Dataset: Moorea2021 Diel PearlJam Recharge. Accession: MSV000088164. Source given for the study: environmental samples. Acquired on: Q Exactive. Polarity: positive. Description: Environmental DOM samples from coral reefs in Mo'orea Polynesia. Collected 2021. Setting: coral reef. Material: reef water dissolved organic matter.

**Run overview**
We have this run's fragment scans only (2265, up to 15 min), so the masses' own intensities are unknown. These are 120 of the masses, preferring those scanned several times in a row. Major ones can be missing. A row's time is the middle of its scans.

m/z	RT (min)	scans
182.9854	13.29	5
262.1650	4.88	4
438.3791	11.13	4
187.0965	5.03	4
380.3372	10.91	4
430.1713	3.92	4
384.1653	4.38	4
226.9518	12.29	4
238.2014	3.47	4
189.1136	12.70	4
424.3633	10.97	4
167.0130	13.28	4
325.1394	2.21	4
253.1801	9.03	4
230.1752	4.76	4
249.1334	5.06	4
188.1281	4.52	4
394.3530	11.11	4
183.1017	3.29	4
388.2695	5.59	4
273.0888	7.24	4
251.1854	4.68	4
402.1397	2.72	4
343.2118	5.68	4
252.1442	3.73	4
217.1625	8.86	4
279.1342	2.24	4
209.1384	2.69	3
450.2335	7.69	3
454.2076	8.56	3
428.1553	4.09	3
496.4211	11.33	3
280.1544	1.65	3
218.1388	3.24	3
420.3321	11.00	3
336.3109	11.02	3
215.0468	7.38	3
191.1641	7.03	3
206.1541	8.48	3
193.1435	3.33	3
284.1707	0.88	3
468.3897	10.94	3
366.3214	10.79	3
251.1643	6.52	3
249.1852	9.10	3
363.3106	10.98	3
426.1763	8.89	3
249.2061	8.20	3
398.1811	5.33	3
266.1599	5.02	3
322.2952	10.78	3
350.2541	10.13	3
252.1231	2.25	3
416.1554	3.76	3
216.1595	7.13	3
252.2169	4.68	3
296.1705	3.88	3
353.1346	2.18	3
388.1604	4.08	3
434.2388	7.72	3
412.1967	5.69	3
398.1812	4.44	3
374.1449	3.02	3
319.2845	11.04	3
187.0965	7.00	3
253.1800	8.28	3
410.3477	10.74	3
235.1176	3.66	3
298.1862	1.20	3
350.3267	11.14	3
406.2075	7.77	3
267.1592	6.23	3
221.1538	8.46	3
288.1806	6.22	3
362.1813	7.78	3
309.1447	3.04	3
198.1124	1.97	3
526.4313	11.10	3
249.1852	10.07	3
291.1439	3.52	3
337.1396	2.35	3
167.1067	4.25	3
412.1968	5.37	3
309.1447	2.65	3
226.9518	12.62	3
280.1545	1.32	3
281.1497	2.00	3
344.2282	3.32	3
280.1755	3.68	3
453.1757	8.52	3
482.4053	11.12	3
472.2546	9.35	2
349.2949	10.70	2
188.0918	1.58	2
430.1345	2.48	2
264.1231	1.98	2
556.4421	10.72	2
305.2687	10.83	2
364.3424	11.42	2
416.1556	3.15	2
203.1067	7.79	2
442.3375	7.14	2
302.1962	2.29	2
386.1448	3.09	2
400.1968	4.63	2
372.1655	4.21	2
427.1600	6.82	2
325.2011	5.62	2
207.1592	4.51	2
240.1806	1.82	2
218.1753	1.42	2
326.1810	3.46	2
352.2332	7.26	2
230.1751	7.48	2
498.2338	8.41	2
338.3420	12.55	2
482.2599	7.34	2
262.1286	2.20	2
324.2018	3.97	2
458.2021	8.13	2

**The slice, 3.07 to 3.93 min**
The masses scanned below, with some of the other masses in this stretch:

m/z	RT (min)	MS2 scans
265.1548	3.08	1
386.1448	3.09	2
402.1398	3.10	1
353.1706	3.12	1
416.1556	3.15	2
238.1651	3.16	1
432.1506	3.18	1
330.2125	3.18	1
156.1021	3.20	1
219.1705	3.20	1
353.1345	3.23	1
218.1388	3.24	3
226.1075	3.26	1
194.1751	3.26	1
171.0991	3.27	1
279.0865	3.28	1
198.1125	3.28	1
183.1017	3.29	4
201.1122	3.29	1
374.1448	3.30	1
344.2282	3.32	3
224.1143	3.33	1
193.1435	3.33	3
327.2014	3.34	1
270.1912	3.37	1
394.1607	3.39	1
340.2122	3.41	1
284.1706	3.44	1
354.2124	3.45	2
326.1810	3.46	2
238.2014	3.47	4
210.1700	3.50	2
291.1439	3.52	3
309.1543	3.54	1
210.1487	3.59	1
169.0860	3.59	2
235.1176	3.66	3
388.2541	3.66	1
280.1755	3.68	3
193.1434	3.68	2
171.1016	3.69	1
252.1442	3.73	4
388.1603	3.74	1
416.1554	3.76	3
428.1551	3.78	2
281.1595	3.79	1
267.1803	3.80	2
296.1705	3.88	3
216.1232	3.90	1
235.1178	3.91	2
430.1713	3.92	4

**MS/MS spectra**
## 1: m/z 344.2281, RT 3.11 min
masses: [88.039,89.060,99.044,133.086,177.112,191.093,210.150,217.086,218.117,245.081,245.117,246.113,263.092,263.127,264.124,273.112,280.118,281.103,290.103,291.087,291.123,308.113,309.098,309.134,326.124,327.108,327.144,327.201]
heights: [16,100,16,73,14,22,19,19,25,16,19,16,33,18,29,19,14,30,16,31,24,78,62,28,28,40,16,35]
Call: Losses from the precursor: NH3 to 327.201. Assigned product ions: 327.201 C14H31O8+, 133.086 C6H13O3+, 89.060 C4H9O2+. [M+NH4]+ of C14H30O8; probably heptaethylene glycol, OCCOCCOCCOCCOCCOCCOCCO or a near isomer. Much of the strong signal is not assigned to this ion.

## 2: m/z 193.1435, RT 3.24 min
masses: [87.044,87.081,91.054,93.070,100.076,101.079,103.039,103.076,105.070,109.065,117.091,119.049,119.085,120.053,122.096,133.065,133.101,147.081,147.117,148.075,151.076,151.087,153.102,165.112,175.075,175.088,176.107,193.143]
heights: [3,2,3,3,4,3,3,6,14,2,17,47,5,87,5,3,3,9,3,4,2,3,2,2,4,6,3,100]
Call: Composition C9H21O4+; not identified further. This scan alone may not settle the call.

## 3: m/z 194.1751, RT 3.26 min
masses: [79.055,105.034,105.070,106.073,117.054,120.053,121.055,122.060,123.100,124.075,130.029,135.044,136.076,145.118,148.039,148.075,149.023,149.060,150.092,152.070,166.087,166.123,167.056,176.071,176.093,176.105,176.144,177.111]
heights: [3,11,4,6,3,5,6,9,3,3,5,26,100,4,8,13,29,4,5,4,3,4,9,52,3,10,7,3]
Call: Not annotated.

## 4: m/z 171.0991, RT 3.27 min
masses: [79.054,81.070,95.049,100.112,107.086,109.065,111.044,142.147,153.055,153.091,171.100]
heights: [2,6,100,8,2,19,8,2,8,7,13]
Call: Composition C7H16NaO3+; not identified further. Another ion of the same compound would help confirm this.

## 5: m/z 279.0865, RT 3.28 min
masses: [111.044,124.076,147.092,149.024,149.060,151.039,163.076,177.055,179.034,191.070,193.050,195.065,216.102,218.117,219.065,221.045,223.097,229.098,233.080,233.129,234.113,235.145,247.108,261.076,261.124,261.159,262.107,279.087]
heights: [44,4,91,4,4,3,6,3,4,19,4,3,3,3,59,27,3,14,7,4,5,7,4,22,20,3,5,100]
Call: Losses from the precursor: H2O to 261.076, C2H4O2 to 219.065. Ion formula probably C14H15O6+.

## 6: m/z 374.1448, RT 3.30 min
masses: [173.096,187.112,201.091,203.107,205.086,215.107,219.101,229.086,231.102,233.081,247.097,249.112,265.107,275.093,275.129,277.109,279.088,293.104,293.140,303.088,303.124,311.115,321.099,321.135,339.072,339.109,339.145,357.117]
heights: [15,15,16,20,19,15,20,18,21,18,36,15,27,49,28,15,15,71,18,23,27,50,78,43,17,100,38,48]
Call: Fragments: 265.107 C14H17O5+, 247.097 C14H15O4+. C16H24NO9+; most likely C16H20O9 as [M+NH4]+. No structure assigned.

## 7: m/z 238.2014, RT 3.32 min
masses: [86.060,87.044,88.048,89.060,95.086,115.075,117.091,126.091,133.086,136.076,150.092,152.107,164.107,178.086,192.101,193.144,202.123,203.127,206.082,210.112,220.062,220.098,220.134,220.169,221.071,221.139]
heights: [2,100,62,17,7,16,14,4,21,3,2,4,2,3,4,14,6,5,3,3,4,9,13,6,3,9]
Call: Losses from the precursor: C2H7N to 193.144. C11H28NO4+; most likely C11H24O4 as [M+NH4]+. No structure assigned. This scan alone may not settle the call.

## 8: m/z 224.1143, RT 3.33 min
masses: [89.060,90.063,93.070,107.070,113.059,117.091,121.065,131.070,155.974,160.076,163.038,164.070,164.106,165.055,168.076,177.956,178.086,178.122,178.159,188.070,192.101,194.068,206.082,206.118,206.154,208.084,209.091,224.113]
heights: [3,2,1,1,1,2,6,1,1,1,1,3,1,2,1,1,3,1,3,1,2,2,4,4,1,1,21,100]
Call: C9H14N5O2+; most likely C9H13N5O2 as [M+H]+. No structure assigned. This scan alone may not settle the call.

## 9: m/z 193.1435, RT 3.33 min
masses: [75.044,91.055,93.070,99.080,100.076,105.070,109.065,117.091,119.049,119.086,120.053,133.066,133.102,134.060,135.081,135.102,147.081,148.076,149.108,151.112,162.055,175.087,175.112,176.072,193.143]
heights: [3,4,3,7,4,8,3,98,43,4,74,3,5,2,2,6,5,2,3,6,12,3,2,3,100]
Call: Assigned ions: 117.091 C6H13O2+, 105.070 C8H9+, 99.080 C6H11O+. C9H21O4+; most likely C9H20O4 as [M+H]+. No structure assigned.

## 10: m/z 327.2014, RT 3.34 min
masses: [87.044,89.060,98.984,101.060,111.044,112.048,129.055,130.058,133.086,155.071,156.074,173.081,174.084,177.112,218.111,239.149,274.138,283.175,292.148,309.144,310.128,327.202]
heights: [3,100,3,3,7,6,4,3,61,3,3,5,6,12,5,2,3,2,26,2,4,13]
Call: This mass peaks at the same time as that of scan 1, and the two masses fit one molecule, C14H30O8, as [M+NH4]+ there and [M+H]+ here. Assigned ions: 133.086 C6H13O3+, 89.060 C4H9O2+. [M+H]+ of C14H30O8, probably heptaethylene glycol, OCCOCCOCCOCCOCCOCCOCCO. Class: Organooxygen compounds.
Structure candidates for C14H30O8 [M+H]+, most likely first: heptaethylene glycol, OCCOCCOCCOCCOCCOCCOCCO 83%; other 17%

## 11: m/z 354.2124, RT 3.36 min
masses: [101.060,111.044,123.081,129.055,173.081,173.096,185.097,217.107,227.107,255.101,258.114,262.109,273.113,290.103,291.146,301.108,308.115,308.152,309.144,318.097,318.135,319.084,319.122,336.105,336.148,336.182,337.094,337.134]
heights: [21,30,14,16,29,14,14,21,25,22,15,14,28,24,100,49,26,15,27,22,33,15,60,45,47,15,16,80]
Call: C15H32NO8+; most likely C15H28O8 as [M+NH4]+. No structure assigned. Much of the strong signal is not assigned to this ion.

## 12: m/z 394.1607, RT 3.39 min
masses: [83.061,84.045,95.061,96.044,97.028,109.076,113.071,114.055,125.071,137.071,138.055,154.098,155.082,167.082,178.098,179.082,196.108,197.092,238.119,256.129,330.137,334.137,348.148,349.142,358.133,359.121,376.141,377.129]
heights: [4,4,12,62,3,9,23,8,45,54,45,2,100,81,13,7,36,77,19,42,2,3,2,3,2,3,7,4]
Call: Assigned ions: 197.092 C9H13N2O3+, 167.082 C8H11N2O2+, 155.082 C7H11N2O2+, 96.044 C5H6NO+. Ion formula probably C18H24N3O7+.

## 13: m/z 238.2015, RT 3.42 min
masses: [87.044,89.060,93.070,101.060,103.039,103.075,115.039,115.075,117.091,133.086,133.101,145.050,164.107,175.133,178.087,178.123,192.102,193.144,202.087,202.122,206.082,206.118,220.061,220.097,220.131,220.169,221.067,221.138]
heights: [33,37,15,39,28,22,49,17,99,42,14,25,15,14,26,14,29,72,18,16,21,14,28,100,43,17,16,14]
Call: Losses from the precursor: C2H7N to 193.144. Ion formula probably C11H28NO4+. This scan alone may not settle the call.

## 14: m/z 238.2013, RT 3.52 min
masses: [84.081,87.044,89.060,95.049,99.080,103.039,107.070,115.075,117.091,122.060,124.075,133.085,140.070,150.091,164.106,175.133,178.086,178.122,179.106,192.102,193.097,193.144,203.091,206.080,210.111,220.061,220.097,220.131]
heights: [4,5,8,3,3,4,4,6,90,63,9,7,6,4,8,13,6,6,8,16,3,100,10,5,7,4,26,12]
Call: Losses from the precursor: C2H7N to 193.144. Fragment formulas: 193.144 C9H21O4+, 117.091 C6H13O2+. C11H28NO4+; most likely C11H24O4 as [M+NH4]+. No structure assigned.

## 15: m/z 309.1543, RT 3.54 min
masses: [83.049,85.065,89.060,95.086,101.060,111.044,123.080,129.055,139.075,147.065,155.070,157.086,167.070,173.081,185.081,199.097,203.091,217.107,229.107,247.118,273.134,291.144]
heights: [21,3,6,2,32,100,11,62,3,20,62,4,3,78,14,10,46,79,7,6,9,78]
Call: Losses from the precursor: H2O to 291.144. Fragment formulas: 217.107 C10H17O5+, 111.044 C6H7O2+. Tentatively O=C(CCCCC(=O)OCC(O)CO)OCCOCCO or a related isomer (C13H24O8, [M+H]+).
Structure candidates for C13H24O8 [M+H]+, most likely first: O=C(CCCCC(=O)OCC(O)CO)OCCOCCO 27%; other 73%

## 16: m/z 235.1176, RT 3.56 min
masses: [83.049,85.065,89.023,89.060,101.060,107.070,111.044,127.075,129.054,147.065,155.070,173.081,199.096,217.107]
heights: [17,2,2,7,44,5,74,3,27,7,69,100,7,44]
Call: Losses from the precursor: H2O to 217.107. Assigned ions: 173.081 C8H13O4+, 155.070 C8H11O3+, 111.044 C6H7O2+, 101.060 C5H9O2+. [M+H]+ of C10H18O6; best candidate, uncertain: 6-[2-(2-hydroxyethoxy)ethoxy]-6-oxohexanoic acid, O=C(O)CCCCC(=O)OCCOCCO. Class: Hydroxy acids and derivatives.
Structure candidates for C10H18O6 [M+H]+, most likely first: 6-[2-(2-hydroxyethoxy)ethoxy]-6-oxohexanoic acid, O=C(O)CCCCC(=O)OCCOCCO 53%; bis(2-hydroxyethyl) hexanedioate, O=C(CCCCC(=O)OCCO)OCCO 18%; other 29%

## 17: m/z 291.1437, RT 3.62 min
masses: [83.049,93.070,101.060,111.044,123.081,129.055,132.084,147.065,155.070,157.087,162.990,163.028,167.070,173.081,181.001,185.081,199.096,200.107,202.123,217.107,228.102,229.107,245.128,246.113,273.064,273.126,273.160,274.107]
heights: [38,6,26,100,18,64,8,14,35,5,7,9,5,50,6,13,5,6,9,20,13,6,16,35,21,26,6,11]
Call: Elutes with scan 15, and together they fit one molecule, C13H24O8, as [M+H]+ there and [M+H-H2O]+ here. Going by this scan only: By mass alone: 173.081 C8H13O4+, 155.070 C8H11O3+, 129.055 C6H9O3+, 111.044 C6H7O2+, 83.049 C5H7O+. Ranked ion formulas (unconfirmed): C13H23O7+ 0.27.

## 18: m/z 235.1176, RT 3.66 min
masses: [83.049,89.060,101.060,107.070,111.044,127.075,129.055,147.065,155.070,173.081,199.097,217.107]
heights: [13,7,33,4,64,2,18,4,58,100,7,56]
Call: Losses from the precursor: H2O to 217.107. Fragments: 217.107 C10H17O5+, 173.081 C8H13O4+, 155.070 C8H11O3+, 111.044 C6H7O2+. [M+H]+ of C10H18O6; best candidate, uncertain: 6-[2-(2-hydroxyethoxy)ethoxy]-6-oxohexanoic acid, O=C(O)CCCCC(=O)OCCOCCO. Class: Hydroxy acids and derivatives.
Structure candidates for C10H18O6 [M+H]+, most likely first: 6-[2-(2-hydroxyethoxy)ethoxy]-6-oxohexanoic acid, O=C(O)CCCCC(=O)OCCOCCO 53%; bis(2-hydroxyethyl) hexanedioate, O=C(CCCCC(=O)OCCO)OCCO 18%; other 29%

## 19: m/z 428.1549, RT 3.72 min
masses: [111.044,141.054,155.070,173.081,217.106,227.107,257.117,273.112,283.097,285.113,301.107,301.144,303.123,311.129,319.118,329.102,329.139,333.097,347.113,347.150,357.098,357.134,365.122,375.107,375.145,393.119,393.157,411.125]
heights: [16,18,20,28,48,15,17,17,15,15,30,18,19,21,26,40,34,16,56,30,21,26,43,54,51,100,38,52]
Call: Losses from the precursor: H2O + NH3 to 393.119. Peaks explained: 393.119 C19H21O9+, 347.113 C18H19O7+. C19H26NO10+; most likely C19H22O10 as [M+NH4]+. No structure assigned.

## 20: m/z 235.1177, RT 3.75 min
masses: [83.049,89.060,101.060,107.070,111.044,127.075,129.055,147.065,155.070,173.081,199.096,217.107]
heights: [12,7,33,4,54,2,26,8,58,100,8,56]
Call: Losses from the precursor: H2O to 217.107. Peaks explained: 217.107 C10H17O5+, 173.081 C8H13O4+, 155.070 C8H11O3+. [M+H]+ of C10H18O6; best candidate, uncertain: 6-[2-(2-hydroxyethoxy)ethoxy]-6-oxohexanoic acid, O=C(O)CCCCC(=O)OCCOCCO. Class: Hydroxy acids and derivatives.
Structure candidates for C10H18O6 [M+H]+, most likely first: 6-[2-(2-hydroxyethoxy)ethoxy]-6-oxohexanoic acid, O=C(O)CCCCC(=O)OCCOCCO 53%; bis(2-hydroxyethyl) hexanedioate, O=C(CCCCC(=O)OCCO)OCCO 18%; other 29%

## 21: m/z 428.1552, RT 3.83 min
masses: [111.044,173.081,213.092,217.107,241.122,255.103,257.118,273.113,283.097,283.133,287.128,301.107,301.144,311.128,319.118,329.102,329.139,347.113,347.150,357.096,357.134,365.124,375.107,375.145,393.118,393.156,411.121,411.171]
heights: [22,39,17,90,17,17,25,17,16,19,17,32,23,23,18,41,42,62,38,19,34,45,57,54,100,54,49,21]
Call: Losses from the precursor: H2O + NH3 to 393.118. Fragment formulas: 393.118 C19H21O9+, 347.113 C18H19O7+, 217.107 C10H17O5+. C19H26NO10+; most likely C19H22O10 as [M+NH4]+. No structure assigned.

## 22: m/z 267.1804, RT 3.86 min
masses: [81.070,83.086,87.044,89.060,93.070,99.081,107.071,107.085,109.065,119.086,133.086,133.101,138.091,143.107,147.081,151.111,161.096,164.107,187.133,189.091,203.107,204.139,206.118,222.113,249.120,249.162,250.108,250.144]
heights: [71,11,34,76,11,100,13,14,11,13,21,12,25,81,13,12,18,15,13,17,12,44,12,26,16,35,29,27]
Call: By mass alone: 164.107 C10H14NO+, 138.091 C8H12NO+, 133.086 C6H13O3+, 107.071 C4H11O3+, 89.060 C4H9O2+. Possible markers: 133.086 (polyethylene glycol unit), 89.060 (polyethylene glycol unit). Ranked ion formulas (unconfirmed): C12H27O6+ 0.38.

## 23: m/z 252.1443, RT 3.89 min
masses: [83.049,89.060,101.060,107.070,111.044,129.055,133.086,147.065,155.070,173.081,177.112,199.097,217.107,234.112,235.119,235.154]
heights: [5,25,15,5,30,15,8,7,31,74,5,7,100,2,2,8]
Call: This mass peaks at the same time as that of scan 16, and the two masses fit one molecule, C10H18O6, as [M+H]+ there and [M+NH4]+ here. Losses from the precursor: H2O + NH3 to 217.107. Assigned ions: 217.107 C10H17O5+, 173.081 C8H13O4+. Tentatively 6-[2-(2-hydroxyethoxy)ethoxy]-6-oxohexanoic acid, O=C(O)CCCCC(=O)OCCOCCO or a related isomer (C10H18O6, [M+NH4]+).
Structure candidates for C10H18O6 [M+NH4]+, most likely first: 6-[2-(2-hydroxyethoxy)ethoxy]-6-oxohexanoic acid, O=C(O)CCCCC(=O)OCCOCCO 41%; bis(2-hydroxyethyl) hexanedioate, O=C(CCCCC(=O)OCCO)OCCO 22%; bis(2-hydroxyethyl) 3-methylpentanedioate, CC(CC(=O)OCCO)CC(=O)OCCO 4%; other 33%

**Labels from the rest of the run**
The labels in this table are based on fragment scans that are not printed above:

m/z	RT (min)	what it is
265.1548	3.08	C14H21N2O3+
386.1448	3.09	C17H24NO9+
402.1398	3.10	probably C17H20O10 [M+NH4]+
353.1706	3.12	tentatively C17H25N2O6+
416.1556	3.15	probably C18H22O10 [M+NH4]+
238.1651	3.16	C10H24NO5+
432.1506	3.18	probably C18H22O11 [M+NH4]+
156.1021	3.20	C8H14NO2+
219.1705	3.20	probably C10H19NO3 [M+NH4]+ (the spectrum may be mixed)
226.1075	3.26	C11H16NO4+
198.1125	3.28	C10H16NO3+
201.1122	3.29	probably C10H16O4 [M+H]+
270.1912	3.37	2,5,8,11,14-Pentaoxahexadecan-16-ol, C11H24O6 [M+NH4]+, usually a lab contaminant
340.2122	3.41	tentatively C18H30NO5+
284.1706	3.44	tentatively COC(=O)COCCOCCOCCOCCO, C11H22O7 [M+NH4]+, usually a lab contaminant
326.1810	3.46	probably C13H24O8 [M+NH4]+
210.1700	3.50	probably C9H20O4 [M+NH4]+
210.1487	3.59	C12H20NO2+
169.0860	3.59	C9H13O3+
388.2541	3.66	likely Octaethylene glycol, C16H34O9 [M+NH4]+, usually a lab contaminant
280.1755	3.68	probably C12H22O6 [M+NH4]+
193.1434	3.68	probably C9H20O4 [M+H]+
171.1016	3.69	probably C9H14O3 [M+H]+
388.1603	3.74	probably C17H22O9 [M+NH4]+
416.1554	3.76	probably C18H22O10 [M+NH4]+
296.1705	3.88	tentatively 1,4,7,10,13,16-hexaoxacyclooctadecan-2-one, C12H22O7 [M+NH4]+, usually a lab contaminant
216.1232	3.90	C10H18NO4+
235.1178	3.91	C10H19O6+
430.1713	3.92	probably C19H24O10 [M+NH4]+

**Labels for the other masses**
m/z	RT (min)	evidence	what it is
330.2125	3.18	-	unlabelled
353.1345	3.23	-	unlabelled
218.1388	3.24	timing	probably [M+NH4]+ of the molecule that gives 201.1122 (C10H16O4)
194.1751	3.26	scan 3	unlabelled
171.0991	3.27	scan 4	probably C7H16NaO3+
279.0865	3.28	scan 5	tentatively C14H15O6+
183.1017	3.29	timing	probably [M+H-H2O]+ of the molecule that gives 201.1122 (C10H16O4)
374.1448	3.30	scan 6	probably C16H20O9 [M+NH4]+
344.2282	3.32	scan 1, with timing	probably [M+NH4]+ of the molecule that gives 327.2014 (likely heptaethylene glycol), usually a lab contaminant
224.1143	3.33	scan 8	probably C9H13N5O2 [M+H]+
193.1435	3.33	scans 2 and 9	probably C9H20O4 [M+H]+
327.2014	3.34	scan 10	likely heptaethylene glycol, C14H30O8 [M+H]+, usually a lab contaminant
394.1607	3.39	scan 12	tentatively C18H24N3O7+
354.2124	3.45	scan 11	probably C15H28O8 [M+NH4]+ (the spectrum may be mixed)
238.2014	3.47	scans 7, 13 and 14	probably C11H24O4 [M+NH4]+
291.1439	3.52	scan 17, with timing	probably [M+H-H2O]+ of the molecule that gives 309.1543 (tentatively O=C(CCCCC(=O)OCC(O)CO)OCCOCCO or an isomer), usually a lab contaminant
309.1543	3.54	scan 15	tentatively O=C(CCCCC(=O)OCC(O)CO)OCCOCCO or an isomer, C13H24O8 [M+H]+, usually a lab contaminant
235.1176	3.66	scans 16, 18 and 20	tentatively 6-[2-(2-hydroxyethoxy)ethoxy]-6-oxohexanoic acid, C10H18O6 [M+H]+, usually a lab contaminant
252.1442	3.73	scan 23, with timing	probably [M+NH4]+ of the molecule that gives 235.1176 (C10H18O6), usually a lab contaminant
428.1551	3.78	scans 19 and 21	probably C19H22O10 [M+NH4]+
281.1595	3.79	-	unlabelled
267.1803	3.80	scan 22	unlabelled

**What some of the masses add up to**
- At 3.29 min, 3 masses probably come from one molecule, C10H16O4: 201.1122 [M+H]+, 218.1388 [M+NH4]+ and 183.1017 [M+H-H2O]+.
- At 3.34 min, 2 masses probably come from one molecule, likely heptaethylene glycol (C14H30O8), usually a lab contaminant: 327.2014 [M+H]+ and 344.2282 [M+NH4]+.
- At 3.54 min, 2 masses probably come from one molecule, tentatively O=C(CCCCC(=O)OCC(O)CO)OCCOCCO or an isomer (C13H24O8), usually a lab contaminant: 309.1543 [M+H]+ and 291.1439 [M+H-H2O]+.
- At 3.66 min, 2 masses probably come from one molecule, tentatively 6-[2-(2-hydroxyethoxy)ethoxy]-6-oxohexanoic acid (C10H18O6), usually a lab contaminant: 235.1176 [M+H]+ and 252.1442 [M+NH4]+.